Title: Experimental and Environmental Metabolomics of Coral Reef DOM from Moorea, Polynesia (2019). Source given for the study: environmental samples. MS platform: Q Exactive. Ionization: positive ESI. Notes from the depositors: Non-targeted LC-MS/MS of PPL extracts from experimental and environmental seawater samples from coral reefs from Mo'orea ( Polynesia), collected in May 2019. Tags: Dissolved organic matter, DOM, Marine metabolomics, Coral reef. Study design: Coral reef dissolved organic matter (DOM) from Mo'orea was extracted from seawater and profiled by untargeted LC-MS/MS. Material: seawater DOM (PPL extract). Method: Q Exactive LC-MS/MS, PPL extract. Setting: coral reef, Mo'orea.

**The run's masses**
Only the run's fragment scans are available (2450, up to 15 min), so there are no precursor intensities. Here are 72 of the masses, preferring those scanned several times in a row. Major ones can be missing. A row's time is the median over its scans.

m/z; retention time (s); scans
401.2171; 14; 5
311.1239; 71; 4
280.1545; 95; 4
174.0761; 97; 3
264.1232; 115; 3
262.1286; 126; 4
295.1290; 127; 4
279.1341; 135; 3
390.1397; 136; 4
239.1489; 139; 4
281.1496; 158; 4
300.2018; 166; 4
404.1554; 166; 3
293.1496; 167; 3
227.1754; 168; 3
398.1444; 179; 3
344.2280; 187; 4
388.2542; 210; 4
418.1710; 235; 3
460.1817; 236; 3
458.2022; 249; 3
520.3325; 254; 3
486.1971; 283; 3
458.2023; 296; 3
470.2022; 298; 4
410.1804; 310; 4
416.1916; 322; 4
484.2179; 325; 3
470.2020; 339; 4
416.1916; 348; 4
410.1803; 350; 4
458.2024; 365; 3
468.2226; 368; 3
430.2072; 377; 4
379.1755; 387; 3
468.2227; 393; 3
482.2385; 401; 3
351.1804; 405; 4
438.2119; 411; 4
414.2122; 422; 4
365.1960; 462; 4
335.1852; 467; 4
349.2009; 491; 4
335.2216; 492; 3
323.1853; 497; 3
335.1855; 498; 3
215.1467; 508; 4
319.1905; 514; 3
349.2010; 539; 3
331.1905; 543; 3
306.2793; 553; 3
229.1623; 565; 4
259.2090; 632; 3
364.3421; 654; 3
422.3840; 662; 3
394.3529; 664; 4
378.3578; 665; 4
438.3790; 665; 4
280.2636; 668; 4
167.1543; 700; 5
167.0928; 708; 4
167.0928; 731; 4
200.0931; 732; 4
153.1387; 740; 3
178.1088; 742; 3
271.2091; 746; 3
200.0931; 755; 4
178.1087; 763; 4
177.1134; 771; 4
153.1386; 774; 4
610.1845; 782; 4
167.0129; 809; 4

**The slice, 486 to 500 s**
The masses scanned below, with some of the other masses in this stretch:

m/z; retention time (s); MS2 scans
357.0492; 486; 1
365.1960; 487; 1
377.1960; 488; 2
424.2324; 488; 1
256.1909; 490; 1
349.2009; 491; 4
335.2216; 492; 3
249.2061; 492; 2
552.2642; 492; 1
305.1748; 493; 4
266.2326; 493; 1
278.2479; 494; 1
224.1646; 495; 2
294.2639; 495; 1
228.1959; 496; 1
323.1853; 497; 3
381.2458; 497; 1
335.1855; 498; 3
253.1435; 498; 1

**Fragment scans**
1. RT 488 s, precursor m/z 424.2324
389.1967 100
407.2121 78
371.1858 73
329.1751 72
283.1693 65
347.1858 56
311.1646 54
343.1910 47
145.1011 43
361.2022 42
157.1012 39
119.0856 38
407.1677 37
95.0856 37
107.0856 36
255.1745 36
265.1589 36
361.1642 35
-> Likely formula C22H30O7 ([M+NH4]+, ion C22H34NO7+). (p = 0.99).
Fragment ions: m/z 95.0856 C7H11+; m/z 107.0856 C8H11+; m/z 119.0856 C9H11+; m/z 145.1011 C11H13+; m/z 157.1012 C12H13+; m/z 255.1745 C18H23O+; m/z 265.1589 C19H21O+; m/z 283.1693 C19H23O2+; m/z 311.1646 C20H23O3+; m/z 329.1751 C20H25O4+; m/z 343.1910 C21H27O4+; m/z 347.1858 C20H27O5+; m/z 361.1642 C20H25O6+; m/z 361.2022 C21H29O5+; m/z 371.1858 C22H27O5+; m/z 389.1967 C22H29O6+

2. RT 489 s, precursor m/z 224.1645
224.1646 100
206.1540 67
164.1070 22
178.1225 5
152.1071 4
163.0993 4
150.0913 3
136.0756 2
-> Composition C13H22NO2+; not identified further. (p = 1.00).
Fragment ions: m/z 150.0913 C9H12NO+; m/z 152.1071 C9H14NO+; m/z 164.1070 C10H14NO+; m/z 178.1225 C11H16NO+; m/z 206.1540 C13H20NO+; m/z 224.1646 C13H22NO2+ precursor

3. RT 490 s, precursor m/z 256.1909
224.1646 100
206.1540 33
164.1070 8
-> Likely formula C14H25NO3 ([M+H]+, ion C14H26NO3+). (p = 0.96).
Fragment ions: m/z 206.1540 C13H20NO+; m/z 224.1646 C13H22NO2+

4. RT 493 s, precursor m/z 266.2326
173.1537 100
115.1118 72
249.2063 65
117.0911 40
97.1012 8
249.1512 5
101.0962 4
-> [M+NH4]+ of C13H28O4, probably Tri(propylene glycol) butyl ether, CCCCOCC(C)OCC(C)OCC(C)O. (p = 0.71). Likely class: Organooxygen compounds.
Fragment ions: m/z 97.1012 C7H13+; m/z 101.0962 C6H13O+; m/z 115.1118 C7H15O+; m/z 117.0911 C6H13O2+; m/z 173.1537 C10H21O2+; m/z 249.2063 C13H29O4+
Chance of each structure for C13H28O4 [M+NH4]+: Tri(propylene glycol) butyl ether, CCCCOCC(C)OCC(C)OCC(C)O: 0.71; 3-[3-(3-butoxypropoxy)propoxy]propan-1-ol, CCCCOCCCOCCCOCCCO: 0.08; not listed: 0.21

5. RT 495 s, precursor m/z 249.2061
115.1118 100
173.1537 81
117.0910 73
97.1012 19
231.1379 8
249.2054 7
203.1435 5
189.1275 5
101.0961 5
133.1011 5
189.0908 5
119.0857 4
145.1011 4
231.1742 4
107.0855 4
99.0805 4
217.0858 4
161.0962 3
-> Elutes with scan 4, and the two masses fit one molecule, C13H28O4, as [M+NH4]+ there and [M+H]+ here. So this ion is probably C13H29O4+.
Fragment ions: m/z 97.1012 C7H13+; m/z 101.0961 C6H13O+; m/z 115.1118 C7H15O+; m/z 117.0910 C6H13O2+; m/z 119.0857 C9H11+; m/z 133.1011 C10H13+; m/z 173.1537 C10H21O2+; m/z 249.2054 C13H29O4+ precursor

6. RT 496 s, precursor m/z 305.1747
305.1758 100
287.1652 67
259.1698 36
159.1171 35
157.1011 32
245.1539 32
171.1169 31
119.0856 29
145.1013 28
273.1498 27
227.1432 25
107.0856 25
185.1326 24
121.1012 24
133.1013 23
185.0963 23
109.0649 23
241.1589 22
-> Composition C18H25O4+; not identified further. (p = 1.00).
Fragment ions: m/z 107.0856 C8H11+; m/z 109.0649 C7H9O+; m/z 119.0856 C9H11+; m/z 121.1012 C9H13+; m/z 133.1013 C10H13+; m/z 145.1013 C11H13+; m/z 157.1011 C12H13+; m/z 159.1171 C12H15+; m/z 171.1169 C13H15+; m/z 185.0963 C13H13O+; m/z 185.1326 C14H17+; m/z 227.1432 C16H19O+; m/z 241.1589 C17H21O+; m/z 245.1539 C16H21O2+; m/z 259.1698 C17H23O2+; m/z 287.1652 C18H23O3+; m/z 305.1758 C18H25O4+ precursor

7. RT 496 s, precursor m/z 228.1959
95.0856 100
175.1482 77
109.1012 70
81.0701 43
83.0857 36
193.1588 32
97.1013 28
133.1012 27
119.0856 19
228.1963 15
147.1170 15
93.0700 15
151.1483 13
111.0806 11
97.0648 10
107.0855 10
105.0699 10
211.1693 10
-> Composition C13H26NO2+; not identified further. (p = 1.00). Likely class: Fatty Acyls.
Fragment ions: m/z 81.0701 C6H9+; m/z 83.0857 C6H11+; m/z 93.0700 C7H9+; m/z 95.0856 C7H11+; m/z 97.0648 C6H9O+; m/z 97.1013 C7H13+; m/z 105.0699 C8H9+; m/z 107.0855 C8H11+; m/z 109.1012 C8H13+; m/z 111.0806 C7H11O+; m/z 119.0856 C9H11+; m/z 133.1012 C10H13+; m/z 147.1170 C11H15+; m/z 151.1483 C11H19+; m/z 175.1482 C13H19+; m/z 193.1588 C13H21O+; m/z 211.1693 C13H23O2+; m/z 228.1963 C13H26NO2+ precursor

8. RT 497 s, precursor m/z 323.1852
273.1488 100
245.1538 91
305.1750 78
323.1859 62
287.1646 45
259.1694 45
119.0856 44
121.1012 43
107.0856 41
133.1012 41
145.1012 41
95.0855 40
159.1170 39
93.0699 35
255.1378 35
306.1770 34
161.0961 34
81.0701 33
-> Likely formula C18H26O5 ([M+H]+, ion C18H27O5+). (p = 0.88).
Fragment ions: m/z 81.0701 C6H9+; m/z 93.0699 C7H9+; m/z 95.0855 C7H11+; m/z 107.0856 C8H11+; m/z 119.0856 C9H11+; m/z 121.1012 C9H13+; m/z 133.1012 C10H13+; m/z 145.1012 C11H13+; m/z 159.1170 C12H15+; m/z 161.0961 C11H13O+; m/z 245.1538 C16H21O2+; m/z 255.1378 C17H19O2+; m/z 259.1694 C17H23O2+; m/z 273.1488 C17H21O3+; m/z 287.1646 C18H23O3+; m/z 305.1750 C18H25O4+; m/z 323.1859 C18H27O5+ precursor

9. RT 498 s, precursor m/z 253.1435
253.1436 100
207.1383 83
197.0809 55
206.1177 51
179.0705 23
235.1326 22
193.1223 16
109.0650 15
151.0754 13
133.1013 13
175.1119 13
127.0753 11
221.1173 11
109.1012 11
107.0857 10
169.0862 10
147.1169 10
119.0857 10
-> Likely formula C14H20O4 ([M+H]+, ion C14H21O4+). (p = 0.90).
Fragment ions: m/z 107.0857 C8H11+; m/z 109.0650 C7H9O+; m/z 109.1012 C8H13+; m/z 119.0857 C9H11+; m/z 127.0753 C7H11O2+; m/z 133.1013 C10H13+; m/z 147.1169 C11H15+; m/z 151.0754 C9H11O2+; m/z 169.0862 C9H13O3+; m/z 175.1119 C12H15O+; m/z 179.0705 C10H11O3+; m/z 193.1223 C12H17O2+; m/z 197.0809 C10H13O4+; m/z 207.1383 C13H19O2+; m/z 221.1173 C13H17O3+; m/z 235.1326 C14H19O3+; m/z 253.1436 C14H21O4+ precursor

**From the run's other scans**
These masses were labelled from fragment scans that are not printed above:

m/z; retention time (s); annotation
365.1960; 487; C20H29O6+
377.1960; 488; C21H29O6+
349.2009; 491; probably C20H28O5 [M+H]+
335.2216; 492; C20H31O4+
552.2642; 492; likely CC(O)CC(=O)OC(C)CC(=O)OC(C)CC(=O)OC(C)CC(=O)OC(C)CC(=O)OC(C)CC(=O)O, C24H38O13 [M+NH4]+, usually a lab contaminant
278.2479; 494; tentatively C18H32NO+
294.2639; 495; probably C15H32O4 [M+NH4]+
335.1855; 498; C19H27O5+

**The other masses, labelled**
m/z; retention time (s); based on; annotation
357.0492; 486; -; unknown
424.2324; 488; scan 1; probably C22H30O7 [M+NH4]+
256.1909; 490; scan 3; probably C14H25NO3 [M+H]+
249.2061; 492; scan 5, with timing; probably [M+H]+ of the molecule that gives 266.2326 (likely Tri(propylene glycol) butyl ether), usually a lab contaminant
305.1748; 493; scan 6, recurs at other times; C18H25O4+ (perhaps background, or a peak's tail)
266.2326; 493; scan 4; likely Tri(propylene glycol) butyl ether, C13H28O4 [M+NH4]+, usually a lab contaminant
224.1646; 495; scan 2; C13H22NO2+
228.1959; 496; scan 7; C13H26NO2+
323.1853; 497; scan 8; probably C18H26O5 [M+H]+
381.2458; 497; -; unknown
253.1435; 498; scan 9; probably C14H20O4 [M+H]+

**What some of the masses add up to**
- At 493 s, 2 masses probably come from one molecule, likely Tri(propylene glycol) butyl ether (C13H28O4), usually a lab contaminant: 266.2326 [M+NH4]+ and 249.2061 [M+H]+.